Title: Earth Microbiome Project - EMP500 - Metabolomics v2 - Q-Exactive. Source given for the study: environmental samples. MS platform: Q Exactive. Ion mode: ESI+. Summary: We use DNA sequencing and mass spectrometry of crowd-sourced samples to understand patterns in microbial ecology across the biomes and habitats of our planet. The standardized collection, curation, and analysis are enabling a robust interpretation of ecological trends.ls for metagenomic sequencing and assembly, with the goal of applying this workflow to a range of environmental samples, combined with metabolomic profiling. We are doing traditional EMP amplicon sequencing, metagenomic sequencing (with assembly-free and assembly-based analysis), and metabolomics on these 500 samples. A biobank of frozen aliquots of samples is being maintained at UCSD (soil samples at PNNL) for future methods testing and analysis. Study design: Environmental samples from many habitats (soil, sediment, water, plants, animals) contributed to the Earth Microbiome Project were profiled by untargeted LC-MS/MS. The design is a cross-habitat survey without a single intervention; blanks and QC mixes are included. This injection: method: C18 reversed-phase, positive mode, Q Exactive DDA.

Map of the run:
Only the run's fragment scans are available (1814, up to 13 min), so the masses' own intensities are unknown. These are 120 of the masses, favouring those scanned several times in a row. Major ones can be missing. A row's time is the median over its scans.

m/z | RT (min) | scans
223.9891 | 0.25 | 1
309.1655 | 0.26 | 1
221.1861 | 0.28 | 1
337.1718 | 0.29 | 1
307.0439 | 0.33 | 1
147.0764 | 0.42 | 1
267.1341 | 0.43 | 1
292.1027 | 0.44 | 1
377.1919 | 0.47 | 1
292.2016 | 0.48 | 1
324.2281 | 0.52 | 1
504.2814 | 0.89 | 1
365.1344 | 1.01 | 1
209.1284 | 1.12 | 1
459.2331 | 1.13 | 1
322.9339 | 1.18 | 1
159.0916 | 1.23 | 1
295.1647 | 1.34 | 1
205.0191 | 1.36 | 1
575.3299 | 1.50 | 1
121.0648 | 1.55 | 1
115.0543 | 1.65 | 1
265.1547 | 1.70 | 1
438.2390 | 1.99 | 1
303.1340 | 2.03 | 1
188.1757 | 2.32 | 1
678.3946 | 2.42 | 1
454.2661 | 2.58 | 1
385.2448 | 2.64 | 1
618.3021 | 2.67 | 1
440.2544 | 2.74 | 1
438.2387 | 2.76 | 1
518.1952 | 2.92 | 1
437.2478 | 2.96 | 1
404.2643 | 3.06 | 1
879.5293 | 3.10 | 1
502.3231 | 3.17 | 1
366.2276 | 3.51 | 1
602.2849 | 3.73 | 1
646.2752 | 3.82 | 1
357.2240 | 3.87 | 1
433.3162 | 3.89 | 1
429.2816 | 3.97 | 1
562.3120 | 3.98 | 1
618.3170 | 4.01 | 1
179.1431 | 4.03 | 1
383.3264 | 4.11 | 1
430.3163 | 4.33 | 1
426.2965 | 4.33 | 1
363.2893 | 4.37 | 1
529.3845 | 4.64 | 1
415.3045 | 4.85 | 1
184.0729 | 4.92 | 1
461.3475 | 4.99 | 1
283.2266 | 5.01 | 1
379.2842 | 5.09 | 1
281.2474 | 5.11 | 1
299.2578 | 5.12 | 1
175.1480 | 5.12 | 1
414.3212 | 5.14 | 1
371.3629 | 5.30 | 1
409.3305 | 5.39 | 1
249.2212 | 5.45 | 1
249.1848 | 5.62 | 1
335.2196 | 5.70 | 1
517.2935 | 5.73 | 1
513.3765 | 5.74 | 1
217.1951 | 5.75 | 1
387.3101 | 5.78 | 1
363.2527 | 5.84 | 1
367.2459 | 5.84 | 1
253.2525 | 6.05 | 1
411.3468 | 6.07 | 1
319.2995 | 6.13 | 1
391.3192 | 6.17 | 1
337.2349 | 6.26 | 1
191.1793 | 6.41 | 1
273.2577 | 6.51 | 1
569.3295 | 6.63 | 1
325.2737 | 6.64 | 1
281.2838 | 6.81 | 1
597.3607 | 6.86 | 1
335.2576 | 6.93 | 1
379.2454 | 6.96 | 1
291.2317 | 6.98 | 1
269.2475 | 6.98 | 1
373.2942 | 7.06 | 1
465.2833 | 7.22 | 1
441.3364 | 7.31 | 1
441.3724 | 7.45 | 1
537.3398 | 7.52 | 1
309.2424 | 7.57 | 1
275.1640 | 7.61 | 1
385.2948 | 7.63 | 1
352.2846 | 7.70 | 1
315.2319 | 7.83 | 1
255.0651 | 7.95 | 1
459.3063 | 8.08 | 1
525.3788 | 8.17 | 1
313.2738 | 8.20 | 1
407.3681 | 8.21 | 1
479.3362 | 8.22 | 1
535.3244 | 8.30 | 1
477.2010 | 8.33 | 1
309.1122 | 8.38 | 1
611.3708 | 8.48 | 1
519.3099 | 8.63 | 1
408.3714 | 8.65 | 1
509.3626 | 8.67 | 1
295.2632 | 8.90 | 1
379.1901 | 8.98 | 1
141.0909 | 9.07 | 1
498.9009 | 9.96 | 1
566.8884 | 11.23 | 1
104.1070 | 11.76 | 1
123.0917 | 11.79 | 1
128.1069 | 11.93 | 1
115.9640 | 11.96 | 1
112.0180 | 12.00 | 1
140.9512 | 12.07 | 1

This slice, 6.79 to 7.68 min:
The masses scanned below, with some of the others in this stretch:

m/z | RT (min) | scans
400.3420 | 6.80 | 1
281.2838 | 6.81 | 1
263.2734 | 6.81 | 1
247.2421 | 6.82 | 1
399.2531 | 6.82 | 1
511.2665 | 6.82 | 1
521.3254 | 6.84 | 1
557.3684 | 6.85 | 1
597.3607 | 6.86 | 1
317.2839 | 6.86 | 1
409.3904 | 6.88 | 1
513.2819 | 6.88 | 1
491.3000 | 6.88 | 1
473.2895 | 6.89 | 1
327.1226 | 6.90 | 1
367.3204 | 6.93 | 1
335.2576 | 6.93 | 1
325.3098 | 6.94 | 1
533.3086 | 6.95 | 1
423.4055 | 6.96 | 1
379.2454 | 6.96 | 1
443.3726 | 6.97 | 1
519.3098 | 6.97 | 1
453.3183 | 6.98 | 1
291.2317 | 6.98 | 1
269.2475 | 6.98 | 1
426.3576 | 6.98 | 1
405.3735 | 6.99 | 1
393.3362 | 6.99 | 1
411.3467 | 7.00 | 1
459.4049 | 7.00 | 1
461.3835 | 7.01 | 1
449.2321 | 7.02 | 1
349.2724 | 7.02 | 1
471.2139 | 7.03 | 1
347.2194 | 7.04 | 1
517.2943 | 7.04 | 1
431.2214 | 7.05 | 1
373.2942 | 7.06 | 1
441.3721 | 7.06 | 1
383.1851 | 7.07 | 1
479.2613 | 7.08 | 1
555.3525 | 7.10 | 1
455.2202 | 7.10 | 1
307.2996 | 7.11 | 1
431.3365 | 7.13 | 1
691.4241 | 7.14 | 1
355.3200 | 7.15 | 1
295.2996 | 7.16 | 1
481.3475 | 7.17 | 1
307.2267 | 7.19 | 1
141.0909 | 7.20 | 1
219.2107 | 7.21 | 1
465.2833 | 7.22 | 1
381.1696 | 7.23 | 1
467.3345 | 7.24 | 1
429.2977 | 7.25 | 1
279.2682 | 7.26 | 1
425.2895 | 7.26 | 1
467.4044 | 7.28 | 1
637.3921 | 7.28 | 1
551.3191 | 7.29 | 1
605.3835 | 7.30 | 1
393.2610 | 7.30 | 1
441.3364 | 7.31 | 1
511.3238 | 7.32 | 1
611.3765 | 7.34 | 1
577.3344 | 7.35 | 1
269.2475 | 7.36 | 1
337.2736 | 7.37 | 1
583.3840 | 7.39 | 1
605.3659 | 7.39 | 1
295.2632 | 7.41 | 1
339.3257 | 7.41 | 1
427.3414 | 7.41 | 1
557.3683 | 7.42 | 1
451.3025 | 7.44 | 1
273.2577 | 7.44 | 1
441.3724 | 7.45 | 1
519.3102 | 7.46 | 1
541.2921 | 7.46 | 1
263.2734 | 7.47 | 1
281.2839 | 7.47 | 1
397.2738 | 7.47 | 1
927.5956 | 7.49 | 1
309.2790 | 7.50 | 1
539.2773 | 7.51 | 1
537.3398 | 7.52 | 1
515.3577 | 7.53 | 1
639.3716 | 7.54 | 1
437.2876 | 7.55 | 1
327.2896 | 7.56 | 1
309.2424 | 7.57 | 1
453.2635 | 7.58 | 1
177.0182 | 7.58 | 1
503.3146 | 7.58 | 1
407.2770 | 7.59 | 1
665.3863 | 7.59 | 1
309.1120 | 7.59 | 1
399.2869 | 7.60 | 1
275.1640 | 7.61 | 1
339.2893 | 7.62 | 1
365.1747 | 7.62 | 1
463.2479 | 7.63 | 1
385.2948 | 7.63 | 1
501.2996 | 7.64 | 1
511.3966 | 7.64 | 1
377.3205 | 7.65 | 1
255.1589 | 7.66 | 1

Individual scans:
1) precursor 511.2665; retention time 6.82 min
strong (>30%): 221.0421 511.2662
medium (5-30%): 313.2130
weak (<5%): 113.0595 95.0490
Best ion formula, uncertain: C28H40NaO7+. This ion alone may not settle the call.
Fragment ions: 221.0421 C9H10NaO5+ | 313.2130 C19H30NaO2+ | 511.2662 C28H40NaO7+ (precursor)

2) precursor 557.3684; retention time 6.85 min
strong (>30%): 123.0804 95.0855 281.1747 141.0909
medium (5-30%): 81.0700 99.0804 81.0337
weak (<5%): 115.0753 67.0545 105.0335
Best ion formula, uncertain: C27H55N2NaO6P+. This ion alone may not settle the call.
Fragment ions: 81.0337 C5H5O+ | 81.0700 C6H9+ | 95.0855 C7H11+ | 99.0804 C6H11O+ | 115.0753 C6H11O2+ | 123.0804 C8H11O+ | 141.0909 C8H13O2+

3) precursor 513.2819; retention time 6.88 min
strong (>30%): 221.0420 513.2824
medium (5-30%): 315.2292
Best ion formula, uncertain: C28H42NaO7+.
Fragment ions: 221.0420 C9H10NaO5+ | 315.2292 C19H32NaO2+ | 513.2824 C28H42NaO7+ (precursor)

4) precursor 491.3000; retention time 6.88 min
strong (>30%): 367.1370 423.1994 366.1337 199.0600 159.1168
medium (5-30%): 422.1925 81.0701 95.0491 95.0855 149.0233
Best ion formula, uncertain: C28H43O7+. This ion alone may not settle the call.
Fragment ions: 81.0701 C6H9+ | 95.0491 C6H7O+ | 95.0855 C7H11+ | 149.0233 C8H5O3+ | 159.1168 C12H15+ | 199.0600 C9H11O5+

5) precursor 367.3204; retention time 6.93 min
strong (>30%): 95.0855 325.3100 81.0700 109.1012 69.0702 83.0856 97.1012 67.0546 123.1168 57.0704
Lipid MG 20:1 (C23H44O4, [M+H-H2O]+); chains and positions are not fixed.
Fragment ions: 57.0704 C4H9+ | 67.0546 C5H7+ | 69.0702 C5H9+ | 81.0700 C6H9+ | 83.0856 C6H11+ | 95.0855 C7H11+ | 97.1012 C7H13+ | 109.1012 C8H13+ | 123.1168 C9H15+ | 325.3100 C21H41O2+ loss of C2H2O

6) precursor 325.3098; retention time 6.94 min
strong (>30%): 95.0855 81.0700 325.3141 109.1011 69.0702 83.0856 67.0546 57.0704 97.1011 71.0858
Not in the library, but it fragments like FA 22:1 offset by -14.0157 = -CH2. 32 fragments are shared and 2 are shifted. So [M+H]+ of C21H40O2. Suggests one CH2 fewer (demethylated form or lower homolog).
Fragment ions: 57.0704 C4H9+ | 67.0546 C5H7+ | 69.0702 C5H9+ | 71.0858 C5H11+ | 81.0700 C6H9+ | 83.0856 C6H11+ | 95.0855 C7H11+ | 97.1011 C7H13+ | 109.1011 C8H13+

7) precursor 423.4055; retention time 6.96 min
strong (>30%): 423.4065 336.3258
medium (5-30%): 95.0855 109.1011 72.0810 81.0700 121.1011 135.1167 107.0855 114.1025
Likely formula C25H50N4O ([M+H]+, ion C25H51N4O+).
Fragment ions: 72.0810 C4H10N+ | 81.0700 C6H9+ | 95.0855 C7H11+ | 107.0855 C8H11+ | 109.1011 C8H13+ | 114.1025 C5H12N3+ | 336.3258 C22H42NO+ loss of C3H9N3 | 423.4065 C25H51N4O+ (precursor)

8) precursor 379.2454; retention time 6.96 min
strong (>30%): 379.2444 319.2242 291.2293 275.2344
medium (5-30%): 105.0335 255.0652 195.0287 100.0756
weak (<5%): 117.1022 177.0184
Likely formula C20H36O5 ([M+Na]+, ion C20H36NaO5+).
Fragment ions: 105.0335 C7H5O+ | 275.2344 C17H32NaO+ | 291.2293 C17H32NaO2+ loss of C3H4O3 | 319.2242 C18H32NaO3+ loss of C2H4O2 | 379.2444 C20H36NaO5+ (precursor)

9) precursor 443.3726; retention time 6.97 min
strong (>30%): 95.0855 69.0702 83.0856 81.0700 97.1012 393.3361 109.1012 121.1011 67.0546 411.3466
Best ion formula, uncertain: C26H51O5+.
Fragment ions: 67.0546 C5H7+ | 69.0702 C5H9+ | 81.0700 C6H9+ | 83.0856 C6H11+ | 95.0855 C7H11+ | 97.1012 C7H13+ | 109.1012 C8H13+ | 393.3361 C25H45O3+ | 411.3466 C25H47O4+ loss of CH4O

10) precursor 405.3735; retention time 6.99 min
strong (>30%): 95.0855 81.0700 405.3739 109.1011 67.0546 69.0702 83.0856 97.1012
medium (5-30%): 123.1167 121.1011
The ion is C27H49O2+. Likely class: Fatty Acyls.
Fragment ions: 67.0546 C5H7+ | 69.0702 C5H9+ | 81.0700 C6H9+ | 83.0856 C6H11+ | 95.0855 C7H11+ | 97.1012 C7H13+ | 109.1011 C8H13+ | 123.1167 C9H15+ | 405.3739 C27H49O2+ (precursor)

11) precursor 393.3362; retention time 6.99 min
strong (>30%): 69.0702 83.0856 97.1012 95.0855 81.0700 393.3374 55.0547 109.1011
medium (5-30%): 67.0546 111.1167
The ion is C25H45O3+. Likely class: Glycerolipids.
Fragment ions: 55.0547 C4H7+ | 67.0546 C5H7+ | 69.0702 C5H9+ | 81.0700 C6H9+ | 83.0856 C6H11+ | 95.0855 C7H11+ | 97.1012 C7H13+ | 109.1011 C8H13+ | 111.1167 C8H15+ | 393.3374 C25H45O3+ (precursor)

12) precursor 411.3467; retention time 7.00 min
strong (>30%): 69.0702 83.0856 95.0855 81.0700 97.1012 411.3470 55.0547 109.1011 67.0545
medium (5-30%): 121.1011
The ion is C25H47O4+.
Fragment ions: 55.0547 C4H7+ | 67.0545 C5H7+ | 69.0702 C5H9+ | 81.0700 C6H9+ | 83.0856 C6H11+ | 95.0855 C7H11+ | 97.1012 C7H13+ | 109.1011 C8H13+ | 411.3470 C25H47O4+ (precursor)

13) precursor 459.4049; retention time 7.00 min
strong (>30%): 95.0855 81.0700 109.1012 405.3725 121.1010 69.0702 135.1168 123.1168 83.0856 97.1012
Likely formula C27H54O5 ([M+H]+, ion C27H55O5+).
Fragment ions: 69.0702 C5H9+ | 81.0700 C6H9+ | 83.0856 C6H11+ | 95.0855 C7H11+ | 97.1012 C7H13+ | 109.1012 C8H13+ | 123.1168 C9H15+ | 405.3725 C27H49O2+ loss of 3 H2O

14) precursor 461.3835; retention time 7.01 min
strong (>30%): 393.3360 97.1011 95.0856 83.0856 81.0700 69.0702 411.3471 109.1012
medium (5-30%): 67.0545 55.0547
Best ion formula, uncertain: C26H53O6+.
Fragment ions: 55.0547 C4H7+ | 67.0545 C5H7+ | 69.0702 C5H9+ | 81.0700 C6H9+ | 83.0856 C6H11+ | 95.0856 C7H11+ | 97.1011 C7H13+ | 109.1012 C8H13+ | 393.3360 C25H45O3+ | 411.3471 C25H47O4+
Ranked candidates for C26H52O6 [M+H]+: [1,2,2,3,3-pentakis(hydroxymethyl)cycloicosyl]methanol, OCC1(CO)CCCCCCCCCCCCCCCCCC(CO)(CO)C1(CO)CO (10%) | not listed (90%)

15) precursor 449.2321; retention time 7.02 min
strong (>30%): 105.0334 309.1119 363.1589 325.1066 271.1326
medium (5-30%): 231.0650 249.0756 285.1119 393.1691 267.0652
The ion is C28H33O5+.
Fragment ions: 105.0334 C7H5O+ | 231.0650 C13H11O4+ | 249.0756 C13H13O5+ | 267.0652 C16H11O4+ | 271.1326 C17H19O3+ | 285.1119 C17H17O4+ | 309.1119 C19H17O4+ | 325.1066 C19H17O5+ | 363.1589 C23H23O4+ loss of C5H10O | 393.1691 C24H25O5+ loss of C4H8

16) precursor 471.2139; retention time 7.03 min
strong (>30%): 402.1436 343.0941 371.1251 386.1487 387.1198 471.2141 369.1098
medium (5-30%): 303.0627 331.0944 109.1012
Likely formula C28H32O5 ([M+Na]+, ion C28H32NaO5+). This ion alone may not settle the call.
Fragment ions: 109.1012 C8H13+ | 303.0627 C17H12NaO4+ | 331.0944 C19H16NaO4+ | 343.0941 C20H16NaO4+ | 369.1098 C22H18NaO4+ | 371.1251 C22H20NaO4+ | 386.1487 C23H23NaO4+• | 387.1198 C22H20NaO5+ loss of C6H12 | 402.1436 C23H23NaO5+• | 471.2141 C28H32NaO5+ (precursor)

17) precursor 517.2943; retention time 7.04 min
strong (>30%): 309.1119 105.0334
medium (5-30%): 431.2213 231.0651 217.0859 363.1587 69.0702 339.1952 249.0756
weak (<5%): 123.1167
The ion is C33H41O5+.
Fragment ions: 69.0702 C5H9+ | 105.0334 C7H5O+ | 123.1167 C9H15+ | 217.0859 C13H13O3+ | 231.0651 C13H11O4+ | 249.0756 C13H13O5+ | 309.1119 C19H17O4+ | 339.1952 C22H27O3+ | 363.1587 C23H23O4+ | 431.2213 C28H31O4+ loss of C5H10O

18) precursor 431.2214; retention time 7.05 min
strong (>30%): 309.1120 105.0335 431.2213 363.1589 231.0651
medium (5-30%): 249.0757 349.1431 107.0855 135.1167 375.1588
The ion is C28H31O4+. Likely class: Benzene and substituted derivatives.
Fragment ions: 105.0335 C7H5O+ | 107.0855 C8H11+ | 231.0651 C13H11O4+ | 309.1120 C19H17O4+ | 349.1431 C22H21O4+ loss of C6H10 | 363.1589 C23H23O4+ loss of C5H8 | 375.1588 C24H23O4+ loss of C4H8 | 431.2213 C28H31O4+ (precursor)

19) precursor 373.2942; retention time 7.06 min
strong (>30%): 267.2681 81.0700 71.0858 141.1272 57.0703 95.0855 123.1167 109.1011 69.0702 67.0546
Likely formula C21H40O5 ([M+H]+, ion C21H41O5+).
Fragment ions: 57.0703 C4H9+ | 67.0546 C5H7+ | 69.0702 C5H9+ | 71.0858 C5H11+ | 81.0700 C6H9+ | 95.0855 C7H11+ | 109.1011 C8H13+ | 123.1167 C9H15+ | 141.1272 C9H17O+ | 267.2681 C18H35O+

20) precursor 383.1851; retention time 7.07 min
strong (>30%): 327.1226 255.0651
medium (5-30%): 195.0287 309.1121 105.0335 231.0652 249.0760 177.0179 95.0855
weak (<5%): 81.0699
The ion is C23H27O5+.
Fragment ions: 81.0699 C6H9+ | 95.0855 C7H11+ | 105.0335 C7H5O+ | 177.0179 C9H5O4+ | 195.0287 C9H7O5+ | 231.0652 C13H11O4+ | 249.0760 C13H13O5+ | 255.0651 C15H11O4+ | 309.1121 C19H17O4+ loss of C4H10O | 327.1226 C19H19O5+ loss of C4H8

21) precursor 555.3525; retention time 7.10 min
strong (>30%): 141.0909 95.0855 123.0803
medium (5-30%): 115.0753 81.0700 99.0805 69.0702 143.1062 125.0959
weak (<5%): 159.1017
Best ion formula, uncertain: C30H51O9+. This ion alone may not settle the call.
Fragment ions: 69.0702 C5H9+ | 81.0700 C6H9+ | 95.0855 C7H11+ | 99.0805 C6H11O+ | 115.0753 C6H11O2+ | 123.0803 C8H11O+ | 125.0959 C8H13O+ | 141.0909 C8H13O2+ | 143.1062 C8H15O2+

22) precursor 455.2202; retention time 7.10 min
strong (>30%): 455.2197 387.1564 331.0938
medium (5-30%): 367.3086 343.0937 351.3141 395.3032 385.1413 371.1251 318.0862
Best ion formula, uncertain: C28H32NaO4+. This ion alone may not settle the call.
Fragment ions: 318.0862 C18H15NaO4+• | 331.0938 C19H16NaO4+ | 343.0937 C20H16NaO4+ | 371.1251 C22H20NaO4+ loss of C6H12 | 385.1413 C23H22NaO4+ loss of C5H10 | 387.1564 C23H24NaO4+ loss of C5H8 | 455.2197 C28H32NaO4+ (precursor)

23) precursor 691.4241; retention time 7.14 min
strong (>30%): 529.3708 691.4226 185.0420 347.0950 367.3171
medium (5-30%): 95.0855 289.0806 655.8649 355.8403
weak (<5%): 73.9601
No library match. Ranked ion formulas (unconfirmed): C33H64NaO13+, score 0.55. The first would be C33H64O13 as [M+Na]+. Assuming C33H64NaO13+: assigned product ions: 529.3708 C27H54NaO8+, 367.3171 C21H44NaO3+, 347.0950 C12H20NaO10+, 185.0420 C6H10NaO5+, 95.0855 C7H11+. Precursor loses C6H10O5 to 529.3708, C12H20O10 to 367.3171.

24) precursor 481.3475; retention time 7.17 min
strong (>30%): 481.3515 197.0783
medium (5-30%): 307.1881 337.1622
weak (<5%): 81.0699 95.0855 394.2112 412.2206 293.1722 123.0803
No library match. No confident formula. By mass alone: 95.0855 C7H11+, 81.0699 C6H9+.

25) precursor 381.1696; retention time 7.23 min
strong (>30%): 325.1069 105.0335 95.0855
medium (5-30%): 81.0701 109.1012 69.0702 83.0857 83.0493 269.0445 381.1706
Likely formula C23H24O5 ([M+H]+, ion C23H25O5+).
Fragment ions: 69.0702 C5H9+ | 81.0701 C6H9+ | 83.0493 C5H7O+ | 83.0857 C6H11+ | 95.0855 C7H11+ | 105.0335 C7H5O+ | 109.1012 C8H13+ | 269.0445 C15H9O5+ | 325.1069 C19H17O5+ loss of C4H8 | 381.1706 C23H25O5+ (precursor)

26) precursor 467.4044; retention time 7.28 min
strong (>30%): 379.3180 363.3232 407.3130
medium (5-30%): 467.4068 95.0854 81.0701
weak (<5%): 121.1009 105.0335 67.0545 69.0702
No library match. No confident formula. By mass alone: 95.0854 C7H11+, 81.0701 C6H9+.

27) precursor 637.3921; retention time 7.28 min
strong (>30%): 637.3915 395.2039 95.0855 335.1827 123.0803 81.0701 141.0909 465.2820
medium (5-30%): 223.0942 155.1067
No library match. No confident formula. By mass alone: 155.1067 C9H15O2+, 141.0909 C8H13O2+, 123.0803 C8H11O+, 95.0855 C7H11+, 81.0701 C6H9+.

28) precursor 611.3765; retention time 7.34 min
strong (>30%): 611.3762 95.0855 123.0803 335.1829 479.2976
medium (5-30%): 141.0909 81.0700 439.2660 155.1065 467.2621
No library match. Ranked ion formulas (unconfirmed): C31H56NaO10+, score 0.32. By mass alone: 155.1065 C9H15O2+, 141.0909 C8H13O2+, 123.0803 C8H11O+, 95.0855 C7H11+, 81.0700 C6H9+.

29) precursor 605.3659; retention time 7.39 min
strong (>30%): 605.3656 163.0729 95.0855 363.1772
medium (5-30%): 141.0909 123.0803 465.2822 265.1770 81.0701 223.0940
Likely formula C29H58O10 ([M+K]+, ion C29H58KO10+). This ion alone may not settle the call.
Fragment ions: 81.0701 C6H9+ | 95.0855 C7H11+ | 123.0803 C8H11O+ | 141.0909 C8H13O2+ | 363.1772 C15H32KO7+ | 605.3656 C29H58KO10+ (precursor)

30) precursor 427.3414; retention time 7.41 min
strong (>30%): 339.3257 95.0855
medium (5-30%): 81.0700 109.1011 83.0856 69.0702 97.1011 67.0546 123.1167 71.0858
Best ion formula, uncertain: C25H47O5+. This ion alone may not settle the call.
Fragment ions: 67.0546 C5H7+ | 69.0702 C5H9+ | 71.0858 C5H11+ | 81.0700 C6H9+ | 83.0856 C6H11+ | 95.0855 C7H11+ | 97.1011 C7H13+ | 109.1011 C8H13+ | 123.1167 C9H15+ | 339.3257 C22H43O2+ loss of C3H4O3

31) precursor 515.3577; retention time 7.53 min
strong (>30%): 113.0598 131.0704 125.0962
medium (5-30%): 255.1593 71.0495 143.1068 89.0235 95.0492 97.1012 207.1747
Best ion formula, uncertain: C28H51O8+.
Fragment ions: 71.0495 C4H7O+ | 89.0235 C3H5O3+ | 95.0492 C6H7O+ | 97.1012 C7H13+ | 113.0598 C6H9O2+ | 125.0962 C8H13O+ | 131.0704 C6H11O3+ | 143.1068 C8H15O2+ | 207.1747 C14H23O+ | 255.1593 C14H23O4+

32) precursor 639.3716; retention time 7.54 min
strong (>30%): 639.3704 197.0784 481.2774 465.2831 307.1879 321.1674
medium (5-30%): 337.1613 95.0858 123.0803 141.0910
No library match. Ranked ion formulas (unconfirmed): C32H56NaO11+, score 0.66. The first would be C32H56O11 as [M+Na]+. Assuming C32H56NaO11+: peaks explained: 481.2774 C24H42NaO8+, 465.2831 C24H42NaO7+, 337.1613 C16H26NaO6+, 321.1674 C16H26NaO5+, 307.1879 C16H28NaO4+, 197.0784 C8H14NaO4+, 141.0910 C8H13O2+, 123.0803 C8H11O+, 95.0858 C7H11+.

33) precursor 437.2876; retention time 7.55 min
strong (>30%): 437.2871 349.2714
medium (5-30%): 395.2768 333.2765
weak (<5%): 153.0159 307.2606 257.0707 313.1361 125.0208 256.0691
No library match. Ranked ion formulas (unconfirmed): C23H42NaO6+, score 0.27. Precursor loses C2H2O to 395.2768.

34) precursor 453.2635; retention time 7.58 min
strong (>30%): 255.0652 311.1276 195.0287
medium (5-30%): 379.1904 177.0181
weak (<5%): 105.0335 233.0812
The ion is C28H37O5+.
Fragment ions: 177.0181 C9H5O4+ | 195.0287 C9H7O5+ | 255.0652 C15H11O4+ | 311.1276 C19H19O4+ | 379.1904 C24H27O4+ loss of C4H10O

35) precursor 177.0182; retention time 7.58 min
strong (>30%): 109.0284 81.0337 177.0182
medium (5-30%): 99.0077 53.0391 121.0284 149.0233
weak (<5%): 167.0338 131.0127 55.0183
The ion is C9H5O4+.
Fragment ions: 121.0284 C7H5O2+ loss of C2O2 | 149.0233 C8H5O3+ loss of CO | 177.0182 C9H5O4+ (precursor)

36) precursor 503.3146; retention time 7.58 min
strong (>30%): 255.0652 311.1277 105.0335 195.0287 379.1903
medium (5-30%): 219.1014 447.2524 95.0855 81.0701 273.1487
The ion is C33H43O4+.
Fragment ions: 81.0701 C6H9+ | 95.0855 C7H11+ | 105.0335 C7H5O+ | 219.1014 C13H15O3+ | 255.0652 C15H11O4+ | 273.1487 C17H21O3+ | 311.1277 C19H19O4+ | 379.1903 C24H27O4+ | 447.2524 C29H35O4+ loss of C4H8

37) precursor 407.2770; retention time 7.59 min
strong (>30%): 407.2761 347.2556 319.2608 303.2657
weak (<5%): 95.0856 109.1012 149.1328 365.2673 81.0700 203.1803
Likely formula C22H40O5 ([M+Na]+, ion C22H40NaO5+).
Fragment ions: 95.0856 C7H11+ | 109.1012 C8H13+ | 303.2657 C19H36NaO+ | 319.2608 C19H36NaO2+ loss of C3H4O3 | 347.2556 C20H36NaO3+ loss of C2H4O2 | 407.2761 C22H40NaO5+ (precursor)

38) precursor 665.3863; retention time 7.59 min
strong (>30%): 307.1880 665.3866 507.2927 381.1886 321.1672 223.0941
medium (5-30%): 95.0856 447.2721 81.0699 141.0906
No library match. Ranked ion formulas (unconfirmed): C34H58NaO11+, score 0.27. By mass alone: 141.0906 C8H13O2+, 95.0856 C7H11+, 81.0699 C6H9+.

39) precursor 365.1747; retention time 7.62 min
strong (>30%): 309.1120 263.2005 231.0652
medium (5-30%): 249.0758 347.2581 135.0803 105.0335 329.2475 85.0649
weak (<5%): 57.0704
Likely formula C23H24O4 ([M+H]+, ion C23H25O4+).
Fragment ions: 57.0704 C4H9+ | 85.0649 C5H9O+ | 105.0335 C7H5O+ | 135.0803 C9H11O+ | 231.0652 C13H11O4+ | 309.1120 C19H17O4+ loss of C4H8

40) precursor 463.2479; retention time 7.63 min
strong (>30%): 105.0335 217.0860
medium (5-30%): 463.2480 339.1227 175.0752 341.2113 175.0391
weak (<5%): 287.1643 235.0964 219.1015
Best ion formula, uncertain: C29H35O5+.
Fragment ions: 105.0335 C7H5O+ | 175.0391 C10H7O3+ | 175.0752 C11H11O2+ | 217.0860 C13H13O3+ | 287.1643 C18H23O3+ | 339.1227 C20H19O5+ | 341.2113 C22H29O3+ | 463.2480 C29H35O5+ (precursor)

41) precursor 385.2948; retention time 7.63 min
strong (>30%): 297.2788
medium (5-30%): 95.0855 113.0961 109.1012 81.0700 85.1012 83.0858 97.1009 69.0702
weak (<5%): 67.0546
Comes out with scan 37, and together they fit one molecule, C22H40O5, as [M+Na]+ there and [M+H]+ here. So this ion is probably C22H41O5+.
Fragment ions: 67.0546 C5H7+ | 69.0702 C5H9+ | 81.0700 C6H9+ | 83.0858 C6H11+ | 85.1012 C6H13+ | 95.0855 C7H11+ | 97.1009 C7H13+ | 109.1012 C8H13+ | 113.0961 C7H13O+ | 297.2788 C19H37O2+ loss of C3H4O3

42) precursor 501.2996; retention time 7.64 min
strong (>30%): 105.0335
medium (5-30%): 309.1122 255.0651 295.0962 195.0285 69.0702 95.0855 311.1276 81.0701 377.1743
The ion is C33H41O4+.
Fragment ions: 69.0702 C5H9+ | 81.0701 C6H9+ | 95.0855 C7H11+ | 105.0335 C7H5O+ | 255.0651 C15H11O4+ | 295.0962 C18H15O4+ | 309.1122 C19H17O4+ | 311.1276 C19H19O4+ | 377.1743 C24H25O4+

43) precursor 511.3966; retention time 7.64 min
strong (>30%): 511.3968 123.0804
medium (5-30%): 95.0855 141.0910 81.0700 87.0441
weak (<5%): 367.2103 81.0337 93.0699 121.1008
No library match. Ranked ion formulas (unconfirmed): C28H56NaO6+, score 0.13. By mass alone: 141.0910 C8H13O2+, 123.0804 C8H11O+, 95.0855 C7H11+, 93.0699 C7H9+, 87.0441 C4H7O2+, 81.0700 C6H9+, 81.0337 C5H5O+.

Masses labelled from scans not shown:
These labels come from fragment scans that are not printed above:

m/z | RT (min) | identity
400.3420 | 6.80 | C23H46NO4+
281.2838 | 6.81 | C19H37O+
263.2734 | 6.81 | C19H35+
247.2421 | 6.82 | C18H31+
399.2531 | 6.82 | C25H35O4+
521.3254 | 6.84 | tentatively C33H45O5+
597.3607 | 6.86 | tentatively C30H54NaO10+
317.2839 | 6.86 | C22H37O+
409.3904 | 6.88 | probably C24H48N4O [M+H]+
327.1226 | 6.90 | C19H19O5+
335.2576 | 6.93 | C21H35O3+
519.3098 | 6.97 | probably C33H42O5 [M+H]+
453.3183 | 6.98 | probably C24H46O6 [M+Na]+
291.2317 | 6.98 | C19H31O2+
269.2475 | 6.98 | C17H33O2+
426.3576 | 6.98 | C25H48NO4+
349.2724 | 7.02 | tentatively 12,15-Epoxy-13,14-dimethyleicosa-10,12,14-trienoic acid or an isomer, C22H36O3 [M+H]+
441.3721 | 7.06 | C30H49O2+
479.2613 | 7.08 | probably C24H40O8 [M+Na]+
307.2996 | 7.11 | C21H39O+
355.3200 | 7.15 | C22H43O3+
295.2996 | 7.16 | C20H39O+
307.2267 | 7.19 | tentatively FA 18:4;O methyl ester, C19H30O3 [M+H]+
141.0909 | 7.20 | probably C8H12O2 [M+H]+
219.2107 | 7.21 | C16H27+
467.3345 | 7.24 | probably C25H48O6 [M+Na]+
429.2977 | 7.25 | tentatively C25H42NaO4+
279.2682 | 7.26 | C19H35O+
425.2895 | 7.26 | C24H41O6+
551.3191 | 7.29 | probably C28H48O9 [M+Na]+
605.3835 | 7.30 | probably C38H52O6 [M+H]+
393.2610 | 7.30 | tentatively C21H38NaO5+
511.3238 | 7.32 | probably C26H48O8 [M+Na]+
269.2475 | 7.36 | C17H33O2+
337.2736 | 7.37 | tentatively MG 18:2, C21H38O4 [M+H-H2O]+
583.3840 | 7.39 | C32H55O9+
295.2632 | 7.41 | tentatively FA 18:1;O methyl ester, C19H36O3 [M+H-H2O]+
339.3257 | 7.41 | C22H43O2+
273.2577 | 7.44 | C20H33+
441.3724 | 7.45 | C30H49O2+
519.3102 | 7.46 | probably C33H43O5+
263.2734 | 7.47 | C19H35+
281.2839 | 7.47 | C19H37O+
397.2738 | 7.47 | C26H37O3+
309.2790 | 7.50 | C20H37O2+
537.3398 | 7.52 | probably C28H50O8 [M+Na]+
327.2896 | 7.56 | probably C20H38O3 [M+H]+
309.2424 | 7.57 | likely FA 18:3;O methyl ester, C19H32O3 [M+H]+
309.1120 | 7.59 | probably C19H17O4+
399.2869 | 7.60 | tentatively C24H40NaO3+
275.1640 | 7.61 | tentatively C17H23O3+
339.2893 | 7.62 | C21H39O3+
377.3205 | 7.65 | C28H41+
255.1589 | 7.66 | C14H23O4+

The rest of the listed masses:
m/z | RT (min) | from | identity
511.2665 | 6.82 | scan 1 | tentatively C28H40NaO7+
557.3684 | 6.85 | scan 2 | tentatively C27H55N2NaO6P+
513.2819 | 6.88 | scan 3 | tentatively C28H42NaO7+
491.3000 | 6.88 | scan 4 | tentatively C28H43O7+
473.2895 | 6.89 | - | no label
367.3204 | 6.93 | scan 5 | MG 20:1, C23H44O4 [M+H-H2O]+
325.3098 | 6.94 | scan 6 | probably C21H40O2 [M+H]+
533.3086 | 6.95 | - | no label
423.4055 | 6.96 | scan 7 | probably C25H50N4O [M+H]+
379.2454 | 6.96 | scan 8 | probably C20H36O5 [M+Na]+
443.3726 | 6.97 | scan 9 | tentatively C26H51O5+
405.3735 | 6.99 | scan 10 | C27H49O2+
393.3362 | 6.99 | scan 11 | C25H45O3+
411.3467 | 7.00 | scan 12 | C25H47O4+
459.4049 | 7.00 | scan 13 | probably C27H54O5 [M+H]+
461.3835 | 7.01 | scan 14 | tentatively C26H53O6+
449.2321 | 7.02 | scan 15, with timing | probably [M+H]+ of the molecule that gives 471.2139 (C28H32O5)
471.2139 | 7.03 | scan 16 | probably C28H32O5 [M+Na]+
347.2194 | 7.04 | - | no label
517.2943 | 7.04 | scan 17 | C33H41O5+
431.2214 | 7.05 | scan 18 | C28H31O4+
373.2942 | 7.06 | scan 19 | probably C21H40O5 [M+H]+
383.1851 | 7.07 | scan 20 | C23H27O5+
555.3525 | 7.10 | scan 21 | tentatively C30H51O9+
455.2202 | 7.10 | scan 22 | tentatively C28H32NaO4+
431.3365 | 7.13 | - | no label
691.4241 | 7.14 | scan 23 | no label
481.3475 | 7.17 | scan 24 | no label
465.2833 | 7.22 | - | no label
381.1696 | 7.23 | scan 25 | probably C23H24O5 [M+H]+
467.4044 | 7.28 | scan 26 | no label
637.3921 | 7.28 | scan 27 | no label
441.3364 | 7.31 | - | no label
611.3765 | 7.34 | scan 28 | no label
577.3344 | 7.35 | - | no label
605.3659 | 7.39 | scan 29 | probably C29H58O10 [M+K]+
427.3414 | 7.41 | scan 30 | tentatively C25H47O5+
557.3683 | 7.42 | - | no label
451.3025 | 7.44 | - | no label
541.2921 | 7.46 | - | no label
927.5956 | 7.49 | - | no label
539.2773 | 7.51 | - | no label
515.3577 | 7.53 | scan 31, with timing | probably [M+H]+ of the molecule that gives 537.3398 (C28H50O8)
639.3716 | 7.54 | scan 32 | no label
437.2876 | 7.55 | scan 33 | no label
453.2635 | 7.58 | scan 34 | C28H37O5+
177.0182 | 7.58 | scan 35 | C9H5O4+
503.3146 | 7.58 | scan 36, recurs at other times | C33H43O4+ (perhaps background, or a peak's tail)
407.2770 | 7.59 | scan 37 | probably C22H40O5 [M+Na]+
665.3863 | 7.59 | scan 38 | no label
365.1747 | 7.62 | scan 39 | probably C23H24O4 [M+H]+
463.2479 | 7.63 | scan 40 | tentatively C29H35O5+
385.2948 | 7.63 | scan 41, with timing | probably [M+H]+ of the molecule that gives 407.2770 (C22H40O5)
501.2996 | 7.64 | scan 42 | C33H41O4+
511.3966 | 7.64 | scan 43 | no label

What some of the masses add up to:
- At 7.03 min, 2 masses probably come from one molecule, C28H32O5: 471.2139 [M+Na]+ and 449.2321 [M+H]+.
- At 7.52 min, 2 masses probably come from one molecule, C28H50O8: 537.3398 [M+Na]+ and 515.3577 [M+H]+.
- At 7.59 min, 2 masses probably come from one molecule, C22H40O5: 407.2770 [M+Na]+ and 385.2948 [M+H]+.